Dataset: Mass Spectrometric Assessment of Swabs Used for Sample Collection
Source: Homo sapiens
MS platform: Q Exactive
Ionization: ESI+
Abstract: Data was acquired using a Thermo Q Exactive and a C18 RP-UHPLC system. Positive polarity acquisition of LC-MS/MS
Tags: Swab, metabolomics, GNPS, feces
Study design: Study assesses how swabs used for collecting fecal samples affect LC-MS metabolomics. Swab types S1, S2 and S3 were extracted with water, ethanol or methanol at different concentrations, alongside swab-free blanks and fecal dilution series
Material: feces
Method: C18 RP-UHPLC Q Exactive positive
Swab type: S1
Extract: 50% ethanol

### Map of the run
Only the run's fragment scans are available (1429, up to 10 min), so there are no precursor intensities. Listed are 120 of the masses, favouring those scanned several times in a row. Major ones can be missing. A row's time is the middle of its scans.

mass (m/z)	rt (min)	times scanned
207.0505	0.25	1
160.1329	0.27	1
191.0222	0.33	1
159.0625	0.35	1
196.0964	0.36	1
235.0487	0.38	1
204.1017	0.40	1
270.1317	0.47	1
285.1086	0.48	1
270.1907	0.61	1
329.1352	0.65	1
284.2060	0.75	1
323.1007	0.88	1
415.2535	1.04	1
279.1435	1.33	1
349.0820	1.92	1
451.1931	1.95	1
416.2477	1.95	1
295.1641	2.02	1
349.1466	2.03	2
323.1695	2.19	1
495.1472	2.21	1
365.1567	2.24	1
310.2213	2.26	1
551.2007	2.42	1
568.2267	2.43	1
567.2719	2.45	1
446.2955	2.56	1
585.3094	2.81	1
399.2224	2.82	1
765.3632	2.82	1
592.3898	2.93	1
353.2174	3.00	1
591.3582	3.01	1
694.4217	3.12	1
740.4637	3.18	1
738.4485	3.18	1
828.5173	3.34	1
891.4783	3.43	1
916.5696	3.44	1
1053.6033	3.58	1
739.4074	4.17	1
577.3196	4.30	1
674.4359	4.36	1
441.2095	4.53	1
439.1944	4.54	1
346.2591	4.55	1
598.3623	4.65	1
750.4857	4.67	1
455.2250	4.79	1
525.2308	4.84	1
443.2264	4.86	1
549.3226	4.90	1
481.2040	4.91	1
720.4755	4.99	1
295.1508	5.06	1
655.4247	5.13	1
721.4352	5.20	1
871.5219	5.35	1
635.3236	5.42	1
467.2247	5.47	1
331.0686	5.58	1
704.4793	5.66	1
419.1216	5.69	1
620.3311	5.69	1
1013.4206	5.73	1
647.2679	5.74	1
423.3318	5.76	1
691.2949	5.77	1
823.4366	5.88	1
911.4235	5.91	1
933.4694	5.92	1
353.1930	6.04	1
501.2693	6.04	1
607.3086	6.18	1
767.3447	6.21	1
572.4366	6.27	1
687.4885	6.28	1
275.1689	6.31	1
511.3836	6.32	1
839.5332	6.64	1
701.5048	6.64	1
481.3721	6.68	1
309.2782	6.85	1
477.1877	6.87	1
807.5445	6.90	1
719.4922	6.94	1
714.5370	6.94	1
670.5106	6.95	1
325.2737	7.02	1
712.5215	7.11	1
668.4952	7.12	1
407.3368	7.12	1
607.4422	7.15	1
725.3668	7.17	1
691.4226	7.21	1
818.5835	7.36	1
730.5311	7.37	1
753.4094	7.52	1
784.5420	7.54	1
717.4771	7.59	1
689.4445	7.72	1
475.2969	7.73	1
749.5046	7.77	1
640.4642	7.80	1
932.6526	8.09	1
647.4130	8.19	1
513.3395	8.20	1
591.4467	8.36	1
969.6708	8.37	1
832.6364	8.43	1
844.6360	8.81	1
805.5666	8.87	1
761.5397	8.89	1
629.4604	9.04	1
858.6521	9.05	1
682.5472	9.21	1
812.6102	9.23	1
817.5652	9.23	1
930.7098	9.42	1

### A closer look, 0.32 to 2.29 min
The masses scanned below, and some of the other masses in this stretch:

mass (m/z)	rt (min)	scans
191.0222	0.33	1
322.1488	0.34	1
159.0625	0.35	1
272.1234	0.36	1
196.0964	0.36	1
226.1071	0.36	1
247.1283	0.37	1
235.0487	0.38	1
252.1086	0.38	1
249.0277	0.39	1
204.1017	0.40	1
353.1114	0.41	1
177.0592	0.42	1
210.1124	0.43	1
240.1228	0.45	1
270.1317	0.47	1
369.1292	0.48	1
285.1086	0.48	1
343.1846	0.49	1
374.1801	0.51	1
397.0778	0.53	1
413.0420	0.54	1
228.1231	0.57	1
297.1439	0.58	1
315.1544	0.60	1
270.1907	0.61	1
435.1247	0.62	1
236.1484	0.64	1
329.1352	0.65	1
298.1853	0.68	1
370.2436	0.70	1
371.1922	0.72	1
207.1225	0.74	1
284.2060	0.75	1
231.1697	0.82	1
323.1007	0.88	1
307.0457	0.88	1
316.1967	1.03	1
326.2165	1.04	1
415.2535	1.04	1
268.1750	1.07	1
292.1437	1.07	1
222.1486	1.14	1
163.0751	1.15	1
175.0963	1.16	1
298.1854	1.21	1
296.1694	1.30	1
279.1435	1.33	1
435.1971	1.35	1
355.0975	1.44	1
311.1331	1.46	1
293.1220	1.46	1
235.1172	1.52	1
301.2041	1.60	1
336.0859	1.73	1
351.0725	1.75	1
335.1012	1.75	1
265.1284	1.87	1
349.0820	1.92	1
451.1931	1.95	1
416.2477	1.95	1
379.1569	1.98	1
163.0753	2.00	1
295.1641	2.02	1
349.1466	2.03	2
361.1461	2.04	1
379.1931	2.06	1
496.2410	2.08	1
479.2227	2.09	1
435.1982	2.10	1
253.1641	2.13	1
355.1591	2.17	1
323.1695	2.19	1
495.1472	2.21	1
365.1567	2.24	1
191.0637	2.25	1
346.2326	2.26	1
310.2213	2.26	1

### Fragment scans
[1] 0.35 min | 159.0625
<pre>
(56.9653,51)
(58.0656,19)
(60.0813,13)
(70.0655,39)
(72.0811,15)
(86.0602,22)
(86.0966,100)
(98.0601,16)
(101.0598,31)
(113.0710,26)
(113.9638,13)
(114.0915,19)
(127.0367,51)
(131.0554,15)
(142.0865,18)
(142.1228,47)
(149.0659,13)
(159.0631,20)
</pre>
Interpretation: Mass differences fit CH4O to 127.0367. Fragments with one fitting formula: 113.0710 C5H9N2O+, 86.0602 C4H8NO+.

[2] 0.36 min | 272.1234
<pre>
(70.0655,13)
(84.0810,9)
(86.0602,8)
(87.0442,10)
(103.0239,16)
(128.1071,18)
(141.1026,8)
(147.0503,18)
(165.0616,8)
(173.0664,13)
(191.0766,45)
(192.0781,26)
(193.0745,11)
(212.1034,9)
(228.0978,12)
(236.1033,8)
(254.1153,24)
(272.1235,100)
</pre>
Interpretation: The ion is C11H18N3O5+. This scan alone may not settle the call.

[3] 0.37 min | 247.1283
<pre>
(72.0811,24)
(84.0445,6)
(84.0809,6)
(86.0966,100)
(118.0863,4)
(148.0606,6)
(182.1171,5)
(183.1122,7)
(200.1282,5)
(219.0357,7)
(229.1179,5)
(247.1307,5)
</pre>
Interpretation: Likely formula C10H18N2O5 ([M+H]+, ion C10H19N2O5+). Estimated probability 0.97. Likely class: Carboxylic acids and derivatives.
Peak assignments: m/z 72.0811 C4H10N+; m/z 84.0445 C4H6NO+; m/z 84.0809 C5H10N+; m/z 86.0966 C5H12N+; m/z 118.0863 C5H12NO2+; m/z 148.0606 C5H10NO4+ loss of C5H9NO; m/z 183.1122 C9H15N2O2+ loss of CH2O2 + H2O; m/z 229.1179 C10H17N2O4+ loss of H2O; m/z 247.1307 C10H19N2O5+ precursor
Structure candidates for C10H18N2O5 [M+H]+, most likely first: 13% Ile-Asp, CCC(C)C(N)C(=O)NC(CC(=O)O)C(=O)O; 11% Leu-Asp, CC(C)CC(N)C(=O)NC(CC(=O)O)C(=O)O; 7% Asp-Ile, CCC(C)C(NC(=O)C(N)CC(=O)O)C(=O)O; 69% none of these

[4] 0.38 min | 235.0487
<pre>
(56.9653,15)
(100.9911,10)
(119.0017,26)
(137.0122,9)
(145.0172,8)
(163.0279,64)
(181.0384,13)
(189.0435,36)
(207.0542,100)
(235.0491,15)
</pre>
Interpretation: Likely metal adduct ion. Estimated probability 0.90.

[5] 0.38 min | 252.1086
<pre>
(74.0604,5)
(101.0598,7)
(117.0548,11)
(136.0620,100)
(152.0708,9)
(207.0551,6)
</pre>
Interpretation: [M+H]+ of C10H13N5O3; best candidate, uncertain: Deoxyadenosine, Nc1ncnc2c1ncn2C1CC(O)C(CO)O1. Estimated probability 0.52.
Peak assignments: m/z 74.0604 C3H8NO+; m/z 101.0598 C5H9O2+; m/z 117.0548 C5H9O3+; m/z 136.0620 C5H6N5+; m/z 152.0708 C8H10NO2+
Structure candidates for C10H13N5O3 [M+H]+, most likely first: 52% Deoxyadenosine, Nc1ncnc2c1ncn2C1CC(O)C(CO)O1; 5% 5'-deoxyadenosine, CC1OC(n2cnc3c(N)ncnc32)C(O)C1O; 43% none of these

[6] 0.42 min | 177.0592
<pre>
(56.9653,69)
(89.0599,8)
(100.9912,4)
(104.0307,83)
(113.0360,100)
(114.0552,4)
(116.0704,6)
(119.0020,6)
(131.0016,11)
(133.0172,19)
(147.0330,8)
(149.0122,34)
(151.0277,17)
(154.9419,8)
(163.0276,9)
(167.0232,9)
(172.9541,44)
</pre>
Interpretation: Fragments with one fitting formula: 89.0599 C4H9O2+.

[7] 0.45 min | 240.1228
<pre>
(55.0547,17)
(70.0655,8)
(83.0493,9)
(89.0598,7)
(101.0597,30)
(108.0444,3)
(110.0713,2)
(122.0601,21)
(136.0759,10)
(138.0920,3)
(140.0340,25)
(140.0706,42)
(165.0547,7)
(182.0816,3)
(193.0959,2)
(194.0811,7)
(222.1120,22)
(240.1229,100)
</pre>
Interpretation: Likely formula C12H17NO4 ([M+H]+, ion C12H18NO4+). This scan alone may not settle the call. Estimated probability 0.74.
Peak assignments: m/z 55.0547 C4H7+; m/z 70.0655 C4H8N+; m/z 83.0493 C5H7O+; m/z 89.0598 C4H9O2+; m/z 101.0597 C5H9O2+; m/z 108.0444 C6H6NO+; m/z 122.0601 C7H8NO+; m/z 136.0759 C8H10NO+; m/z 138.0920 C8H12NO+; m/z 140.0340 C6H6NO3+; m/z 140.0706 C7H10NO2+; m/z 165.0547 C9H9O3+ loss of C3H9NO; m/z 182.0816 C9H12NO3+ loss of C3H6O; m/z 194.0811 C10H12NO3+ loss of C2H6O; m/z 222.1120 C12H16NO3+ loss of H2O; m/z 240.1229 C12H18NO4+ precursor

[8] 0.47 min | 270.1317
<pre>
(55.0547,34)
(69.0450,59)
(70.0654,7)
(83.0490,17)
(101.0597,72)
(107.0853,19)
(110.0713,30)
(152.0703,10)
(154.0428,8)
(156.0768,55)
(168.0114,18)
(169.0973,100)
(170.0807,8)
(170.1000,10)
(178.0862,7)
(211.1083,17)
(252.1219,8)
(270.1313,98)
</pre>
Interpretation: Formula candidates: C7H21N5O4P+ 0.31. Fragments with one fitting formula: 110.0713 C5H8N3+, 107.0853 C8H11+, 101.0597 C5H9O2+, 83.0490 C5H7O+, 70.0654 C4H8N+, 69.0450 C3H5N2+, 55.0547 C4H7+. Possible markers: 110.0713 (histidine immonium).

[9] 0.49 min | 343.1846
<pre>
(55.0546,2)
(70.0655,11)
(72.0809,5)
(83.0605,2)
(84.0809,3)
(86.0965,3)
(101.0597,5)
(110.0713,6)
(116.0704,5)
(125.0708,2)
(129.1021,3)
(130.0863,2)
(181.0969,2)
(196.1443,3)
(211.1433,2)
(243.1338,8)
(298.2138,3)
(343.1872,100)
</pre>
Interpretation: Tentative composition C16H27N2O6+. This scan alone may not settle the call. Estimated probability 0.72.
Peak assignments: m/z 55.0546 C4H7+; m/z 70.0655 C4H8N+; m/z 72.0809 C4H10N+; m/z 83.0605 C4H7N2+; m/z 84.0809 C5H10N+; m/z 86.0965 C5H12N+; m/z 101.0597 C5H9O2+; m/z 116.0704 C5H10NO2+; m/z 125.0708 C6H9N2O+; m/z 129.1021 C6H13N2O+; m/z 130.0863 C6H12NO2+; m/z 181.0969 C9H13N2O2+; m/z 211.1433 C11H19N2O2+; m/z 243.1338 C11H19N2O4+; m/z 343.1872 C16H27N2O6+ precursor

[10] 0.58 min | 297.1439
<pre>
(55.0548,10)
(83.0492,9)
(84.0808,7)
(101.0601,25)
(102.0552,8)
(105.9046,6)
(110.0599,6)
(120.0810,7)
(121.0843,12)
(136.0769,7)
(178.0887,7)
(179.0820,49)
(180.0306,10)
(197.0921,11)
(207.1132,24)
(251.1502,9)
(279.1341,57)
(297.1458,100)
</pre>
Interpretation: Tentative composition C14H21N2O5+. The call may need more than this one scan. Estimated probability 0.62.
Peak assignments: m/z 55.0548 C4H7+; m/z 83.0492 C5H7O+; m/z 84.0808 C5H10N+; m/z 101.0601 C5H9O2+; m/z 102.0552 C4H8NO2+; m/z 110.0599 C6H8NO+; m/z 120.0810 C8H10N+; m/z 179.0820 C9H11N2O2+; m/z 197.0921 C9H13N2O3+; m/z 207.1132 C11H15N2O2+ loss of C3H6O3; m/z 279.1341 C14H19N2O4+ loss of H2O; m/z 297.1458 C14H21N2O5+ precursor

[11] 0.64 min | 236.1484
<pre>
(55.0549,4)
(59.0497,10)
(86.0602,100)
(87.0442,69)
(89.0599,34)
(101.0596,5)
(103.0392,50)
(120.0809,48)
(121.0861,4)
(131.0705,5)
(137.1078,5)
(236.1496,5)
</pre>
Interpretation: Likely formula C10H21NO5 ([M+H]+, ion C10H22NO5+). Estimated probability 0.89.
Peak assignments: m/z 55.0549 C4H7+; m/z 59.0497 C3H7O+; m/z 86.0602 C4H8NO+; m/z 87.0442 C4H7O2+; m/z 89.0599 C4H9O2+; m/z 101.0596 C5H9O2+; m/z 103.0392 C4H7O3+; m/z 120.0809 C8H10N+; m/z 131.0705 C6H11O3+; m/z 236.1496 C10H22NO5+ precursor
Structure candidates for C10H21NO5 [M+H]+, most likely first: 48% 2-[2-(2-hydroxyethoxy)ethoxy]ethyl 4-aminobutanoate, NCCCC(=O)OCCOCCOCCO; 4% 4-[2-[2-(2-hydroxyethoxy)ethoxy]ethoxy]butanamide, NC(=O)CCCOCCOCCOCCO; 48% none of these

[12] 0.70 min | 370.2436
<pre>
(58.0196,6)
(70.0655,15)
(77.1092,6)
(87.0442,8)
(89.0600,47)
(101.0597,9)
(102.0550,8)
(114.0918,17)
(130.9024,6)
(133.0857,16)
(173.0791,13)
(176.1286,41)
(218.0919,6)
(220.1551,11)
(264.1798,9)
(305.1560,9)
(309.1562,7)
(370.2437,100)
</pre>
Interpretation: Tentative composition C16H36NO8+. Estimated probability 0.51.
Peak assignments: m/z 70.0655 C4H8N+; m/z 87.0442 C4H7O2+; m/z 89.0600 C4H9O2+; m/z 101.0597 C5H9O2+; m/z 102.0550 C4H8NO2+; m/z 114.0918 C6H12NO+; m/z 176.1286 C8H18NO3+; m/z 220.1551 C10H22NO4+; m/z 264.1798 C12H26NO5+; m/z 370.2437 C16H36NO8+ precursor

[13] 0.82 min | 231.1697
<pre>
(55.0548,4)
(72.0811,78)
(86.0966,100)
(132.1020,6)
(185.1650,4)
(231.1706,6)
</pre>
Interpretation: Tentatively ValylIsoleucine, CCC(C)C(NC(=O)C(N)C(C)C)C(=O)O or a related isomer (C11H22N2O3, [M+H]+). Estimated probability 0.55. Likely class: Carboxylic acids and derivatives.
Peak assignments: m/z 55.0548 C4H7+; m/z 72.0811 C4H10N+; m/z 86.0966 C5H12N+; m/z 132.1020 C6H14NO2+ loss of C5H9NO; m/z 185.1650 C10H21N2O+ loss of CH2O2; m/z 231.1706 C11H23N2O3+ precursor

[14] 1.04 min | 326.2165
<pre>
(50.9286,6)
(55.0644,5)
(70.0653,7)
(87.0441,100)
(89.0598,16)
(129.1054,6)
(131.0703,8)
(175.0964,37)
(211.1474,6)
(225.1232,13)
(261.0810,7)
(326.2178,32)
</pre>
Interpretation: Likely formula C14H28O7 ([M+NH4]+, ion C14H32NO7+). Estimated probability 0.88.
Peak assignments: m/z 87.0441 C4H7O2+; m/z 89.0598 C4H9O2+; m/z 131.0703 C6H11O3+; m/z 175.0964 C8H15O4+; m/z 326.2178 C14H32NO7+ precursor
Structure candidates for C14H28O7 [M+NH4]+, most likely first: 13% CCOCCOCCOCCOCCOCCOC(C)=O; 4% CCOC(COCCOCCOCCOC(C)=O)OCC (in silico); 3% 21-Crown-7, C1COCCOCCOCCOCCOCCOCCO1; 80% none of these

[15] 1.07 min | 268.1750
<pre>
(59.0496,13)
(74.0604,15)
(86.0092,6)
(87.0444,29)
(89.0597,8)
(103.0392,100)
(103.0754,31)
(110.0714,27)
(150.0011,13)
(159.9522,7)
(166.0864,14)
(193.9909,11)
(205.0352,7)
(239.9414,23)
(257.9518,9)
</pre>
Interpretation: Likely formula C11H22O6 ([M+NH4]+, ion C11H26NO6+). Estimated probability 0.96.
Peak assignments: m/z 59.0496 C3H7O+; m/z 87.0444 C4H7O2+; m/z 89.0597 C4H9O2+; m/z 103.0392 C4H7O3+; m/z 103.0754 C5H11O2+; m/z 166.0864 C9H12NO2+

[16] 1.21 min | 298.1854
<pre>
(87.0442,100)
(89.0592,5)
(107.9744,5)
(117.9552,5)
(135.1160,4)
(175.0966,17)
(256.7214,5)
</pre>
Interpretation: Likely formula C12H24O7 ([M+NH4]+, ion C12H28NO7+). This scan alone may not settle the call. Estimated probability 0.90.
Peak assignments: m/z 87.0442 C4H7O2+; m/z 89.0592 C4H9O2+; m/z 135.1160 C10H15+
Structure candidates for C12H24O7 [M+NH4]+, most likely first: 43% CCOC(=O)COCCOCCOCCOCCO; 57% none of these

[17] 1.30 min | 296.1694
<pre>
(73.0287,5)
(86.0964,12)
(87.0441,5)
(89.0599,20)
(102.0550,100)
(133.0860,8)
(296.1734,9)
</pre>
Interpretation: Likely formula C12H25NO7 ([M+H]+, ion C12H26NO7+). Estimated probability 0.99. Likely class: Carboxylic acids and derivatives.
Peak assignments: m/z 73.0287 C3H5O2+; m/z 86.0964 C5H12N+; m/z 87.0441 C4H7O2+; m/z 89.0599 C4H9O2+; m/z 102.0550 C4H8NO2+; m/z 296.1734 C12H26NO7+ precursor
Structure candidates for C12H25NO7 [M+H]+, most likely first: 16% CNC(=O)OCCOCCOCCOCCOCCO; 14% NCC(=O)OCCOCCOCCOCCOCCO (in silico); 8% NC(=O)COCCOCCOCCOCCOCCO; 62% none of these

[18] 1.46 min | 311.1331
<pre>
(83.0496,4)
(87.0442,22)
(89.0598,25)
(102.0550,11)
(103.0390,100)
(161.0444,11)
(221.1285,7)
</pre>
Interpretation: Likely formula C12H22O9 ([M+H]+, ion C12H23O9+). Estimated probability 0.95. Likely class: Carboxylic acids and derivatives.
Peak assignments: m/z 83.0496 C5H7O+; m/z 87.0442 C4H7O2+; m/z 89.0598 C4H9O2+; m/z 103.0390 C4H7O3+; m/z 161.0444 C6H9O5+

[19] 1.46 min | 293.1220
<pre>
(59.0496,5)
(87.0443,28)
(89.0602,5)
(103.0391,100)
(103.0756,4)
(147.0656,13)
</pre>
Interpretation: Likely formula C12H20O8 ([M+H]+, ion C12H21O8+). Estimated probability 0.76. Likely class: Carboxylic acids and derivatives.
Peak assignments: m/z 59.0496 C3H7O+; m/z 87.0443 C4H7O2+; m/z 89.0602 C4H9O2+; m/z 103.0391 C4H7O3+; m/z 103.0756 C5H11O2+; m/z 147.0656 C6H11O4+
Structure candidates for C12H20O8 [M+H]+, most likely first: 16% 1,4,7,10,13,16-hexaoxacyclooctadecane-2,11-dione, O=C1COCCOCCOC(=O)COCCOCCO1; 14% 1,4,7,10,13,16-hexaoxacyclooctadecane-2,6-dione, O=C1COCC(=O)OCCOCCOCCOCCO1; 5% 1,4,7,10,13,16-hexaoxacyclooctadecane-2,9-dione, O=C1COCCOCC(=O)OCCOCCOCCO1; 65% none of these

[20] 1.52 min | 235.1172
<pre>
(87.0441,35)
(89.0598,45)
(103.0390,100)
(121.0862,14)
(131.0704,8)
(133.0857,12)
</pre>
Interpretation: Likely formula C10H18O6 ([M+H]+, ion C10H19O6+). Estimated probability 0.72.
Peak assignments: m/z 87.0441 C4H7O2+; m/z 89.0598 C4H9O2+; m/z 103.0390 C4H7O3+; m/z 121.0862 C5H13O3+; m/z 131.0704 C6H11O3+
Structure candidates, most likely first: 12% O=C1COCCOCCOCCOCCO1 as [M+H]+ (in silico); 5% O=C(CO)OCCOCCOCCOCCO as [M+H-H2O]+; 83% none of these

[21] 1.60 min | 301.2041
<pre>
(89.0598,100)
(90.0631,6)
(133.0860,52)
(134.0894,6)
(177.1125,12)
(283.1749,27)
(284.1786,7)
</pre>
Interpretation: Fragments with one fitting formula: 89.0598 C4H9O2+. Possible markers: 89.0598 (polyethylene glycol unit).

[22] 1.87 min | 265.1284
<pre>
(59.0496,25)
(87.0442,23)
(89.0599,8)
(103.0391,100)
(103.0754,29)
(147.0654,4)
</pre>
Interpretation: The ion is C11H21O7+. Estimated probability 0.97.
Peak assignments: m/z 59.0496 C3H7O+; m/z 87.0442 C4H7O2+; m/z 89.0599 C4H9O2+; m/z 103.0391 C4H7O3+; m/z 103.0754 C5H11O2+; m/z 147.0654 C6H11O4+
Structure candidates for C11H20O7 [M+H]+, most likely first: 6% 1,3,6,9,12,15-hexaoxacycloheptadecan-4-one, O=C1COCCOCCOCCOCCOCO1; 4% 1,3,6,9,12,15-hexaoxacycloheptadecan-2-one, O=C1OCCOCCOCCOCCOCCO1; 90% none of these

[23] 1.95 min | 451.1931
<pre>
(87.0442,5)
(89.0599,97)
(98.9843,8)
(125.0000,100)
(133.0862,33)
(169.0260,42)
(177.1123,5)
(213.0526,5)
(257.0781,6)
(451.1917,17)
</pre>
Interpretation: Likely formula C16H35O12P ([M+H]+, ion C16H36O12P+). Estimated probability 0.93. Likely class: Organic phosphoric acids and derivatives.
Peak assignments: m/z 87.0442 C4H7O2+; m/z 89.0599 C4H9O2+; m/z 98.9843 H4O4P+; m/z 125.0000 C2H6O4P+; m/z 169.0260 C4H10O5P+; m/z 213.0526 C6H14O6P+; m/z 257.0781 C8H18O7P+; m/z 451.1917 C16H36O12P+ precursor
Structure candidates for C16H35O12P [M+H]+, most likely first: 10% O=P(O)(O)OCCOCCOCCOCCOCCOCCOCCOCCO (in silico); 6% O=P(O)(OCCOCCOCCOCCO)OCCOCCOCCOCCO (in silico); 84% none of these

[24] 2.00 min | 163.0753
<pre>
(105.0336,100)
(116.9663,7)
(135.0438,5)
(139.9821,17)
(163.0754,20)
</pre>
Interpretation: The ion is C10H11O2+. Estimated probability 1.00.
Peak assignments: m/z 105.0336 C7H5O+ loss of C3H6O; m/z 135.0438 C8H7O2+ loss of C2H4; m/z 163.0754 C10H11O2+ precursor
Structure candidates for C10H10O2 [M+H]+, most likely first: 48% Allyl benzoate, C=CCOC(=O)c1ccccc1; 17% Benzoylacetone, CC(=O)CC(=O)c1ccccc1; 35% none of these

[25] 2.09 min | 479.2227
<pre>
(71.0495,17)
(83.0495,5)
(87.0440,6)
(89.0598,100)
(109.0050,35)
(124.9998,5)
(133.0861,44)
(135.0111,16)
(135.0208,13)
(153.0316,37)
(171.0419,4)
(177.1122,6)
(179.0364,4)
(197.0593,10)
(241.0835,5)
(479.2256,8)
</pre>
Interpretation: Likely formula C18H39O12P ([M+H]+, ion C18H40O12P+). Estimated probability 0.87.
Peak assignments: m/z 71.0495 C4H7O+; m/z 83.0495 C5H7O+; m/z 87.0440 C4H7O2+; m/z 89.0598 C4H9O2+; m/z 109.0050 C2H6O3P+; m/z 124.9998 C2H6O4P+; m/z 135.0208 C4H8O3P+; m/z 153.0316 C4H10O4P+; m/z 171.0419 C4H12O5P+; m/z 197.0593 C13H9O2+; m/z 241.0835 C8H18O6P+; m/z 479.2256 C18H40O12P+ precursor
Structure candidates for C18H39O12P [M+H]+, most likely first: 16% O=P(O)(O)CCOCCOCCOCCOCCOCCOCCOCCOCCO (in silico); 10% tris[2-[2-(2-hydroxyethoxy)ethoxy]ethyl] phosphite, OCCOCCOCCOP(OCCOCCOCCO)OCCOCCOCCO; 74% none of these

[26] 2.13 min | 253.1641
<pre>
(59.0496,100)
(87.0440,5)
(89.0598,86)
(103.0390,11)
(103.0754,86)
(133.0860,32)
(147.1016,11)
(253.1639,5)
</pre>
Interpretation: [M+H]+ of 2,5,8,11,14-Pentaoxahexadecan-16-ol (C11H24O6); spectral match. COCCOCCOCCOCCOCCO. Belongs to Organic oxygen compounds > Organooxygen compounds.
Peak assignments: m/z 59.0496 C3H7O+; m/z 87.0440 C4H7O2+; m/z 89.0598 C4H9O2+; m/z 103.0754 C5H11O2+ (*CCOCCOC); m/z 147.1016 C7H15O3+ (*CCOCCOCCOC); m/z 253.1639 C11H25O6+ precursor

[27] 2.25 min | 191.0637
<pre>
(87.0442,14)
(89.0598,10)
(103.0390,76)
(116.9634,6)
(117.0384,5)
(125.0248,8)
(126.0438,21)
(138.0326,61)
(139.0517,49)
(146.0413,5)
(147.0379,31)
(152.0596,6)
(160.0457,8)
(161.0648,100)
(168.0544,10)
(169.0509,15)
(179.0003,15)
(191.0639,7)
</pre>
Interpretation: Unknown.

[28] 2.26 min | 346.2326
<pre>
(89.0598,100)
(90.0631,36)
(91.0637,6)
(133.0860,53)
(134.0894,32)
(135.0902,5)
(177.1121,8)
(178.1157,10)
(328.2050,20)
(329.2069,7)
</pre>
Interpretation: Fragments with one fitting formula: 89.0598 C4H9O2+. Possible markers: 89.0598 (polyethylene glycol unit).

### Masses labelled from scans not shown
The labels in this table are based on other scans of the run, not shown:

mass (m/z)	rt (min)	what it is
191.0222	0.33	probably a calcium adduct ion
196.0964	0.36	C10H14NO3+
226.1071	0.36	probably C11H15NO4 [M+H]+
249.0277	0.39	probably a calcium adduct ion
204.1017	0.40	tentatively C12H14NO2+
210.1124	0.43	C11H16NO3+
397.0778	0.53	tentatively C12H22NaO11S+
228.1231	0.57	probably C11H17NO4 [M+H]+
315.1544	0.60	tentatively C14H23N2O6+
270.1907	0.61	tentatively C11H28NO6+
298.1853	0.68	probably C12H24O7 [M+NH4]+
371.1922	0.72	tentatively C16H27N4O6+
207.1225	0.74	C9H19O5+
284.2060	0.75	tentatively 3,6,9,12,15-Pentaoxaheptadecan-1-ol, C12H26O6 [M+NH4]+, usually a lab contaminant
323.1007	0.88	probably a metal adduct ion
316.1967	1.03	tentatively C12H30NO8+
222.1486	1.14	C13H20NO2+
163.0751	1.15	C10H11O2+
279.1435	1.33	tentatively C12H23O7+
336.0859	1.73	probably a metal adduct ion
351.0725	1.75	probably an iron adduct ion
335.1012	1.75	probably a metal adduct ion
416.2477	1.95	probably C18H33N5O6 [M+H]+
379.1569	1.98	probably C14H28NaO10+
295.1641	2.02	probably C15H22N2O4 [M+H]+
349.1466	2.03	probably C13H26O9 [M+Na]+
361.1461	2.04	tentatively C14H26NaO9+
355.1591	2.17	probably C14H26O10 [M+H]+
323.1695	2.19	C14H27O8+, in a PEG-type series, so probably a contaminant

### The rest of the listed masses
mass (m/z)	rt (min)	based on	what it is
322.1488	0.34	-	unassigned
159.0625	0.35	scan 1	unassigned
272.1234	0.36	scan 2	probably C11H18N3O5+
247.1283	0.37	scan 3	probably C10H18N2O5 [M+H]+
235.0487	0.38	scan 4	probably a metal adduct ion
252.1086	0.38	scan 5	tentatively Deoxyadenosine, C10H13N5O3 [M+H]+
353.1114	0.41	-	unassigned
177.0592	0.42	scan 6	unassigned
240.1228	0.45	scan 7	probably C12H17NO4 [M+H]+
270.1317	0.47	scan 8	unassigned
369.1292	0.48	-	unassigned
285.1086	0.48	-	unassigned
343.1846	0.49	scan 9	tentatively C16H27N2O6+
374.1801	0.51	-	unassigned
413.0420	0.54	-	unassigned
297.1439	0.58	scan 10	tentatively C14H21N2O5+
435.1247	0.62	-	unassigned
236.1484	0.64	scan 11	probably C10H21NO5 [M+H]+
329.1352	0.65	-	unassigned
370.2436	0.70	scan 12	tentatively C16H36NO8+
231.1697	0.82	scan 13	tentatively ValylIsoleucine or an isomer, C11H22N2O3 [M+H]+
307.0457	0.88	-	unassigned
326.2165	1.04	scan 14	probably C14H28O7 [M+NH4]+
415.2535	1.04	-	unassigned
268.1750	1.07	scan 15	probably C11H22O6 [M+NH4]+
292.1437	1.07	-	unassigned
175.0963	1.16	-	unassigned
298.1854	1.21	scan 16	probably C12H24O7 [M+NH4]+
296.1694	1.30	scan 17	probably C12H25NO7 [M+H]+
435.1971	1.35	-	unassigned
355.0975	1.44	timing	probably [M+2Na-H]+ of the molecule that gives 311.1331 (C12H22O9)
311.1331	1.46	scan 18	probably C12H22O9 [M+H]+
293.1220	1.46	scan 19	probably C12H20O8 [M+H]+
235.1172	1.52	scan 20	probably C10H18O6 [M+H]+
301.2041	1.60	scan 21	unassigned
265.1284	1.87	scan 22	C11H21O7+
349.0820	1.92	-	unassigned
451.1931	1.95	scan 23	probably C16H35O12P [M+H]+
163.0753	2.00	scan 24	C10H11O2+
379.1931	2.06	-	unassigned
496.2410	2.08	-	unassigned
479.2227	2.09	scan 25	probably C18H39O12P [M+H]+
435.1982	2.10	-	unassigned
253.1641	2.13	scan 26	putatively 2,5,8,11,14-Pentaoxahexadecan-16-ol, C11H24O6 [M+H]+, usually a lab contaminant
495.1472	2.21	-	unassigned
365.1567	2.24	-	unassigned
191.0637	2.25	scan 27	unassigned
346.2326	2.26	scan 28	unassigned
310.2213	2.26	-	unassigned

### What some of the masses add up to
- At 1.46 min, 2 masses probably come from one molecule, C12H22O9: 311.1331 [M+H]+ and 355.0975 [M+2Na-H]+.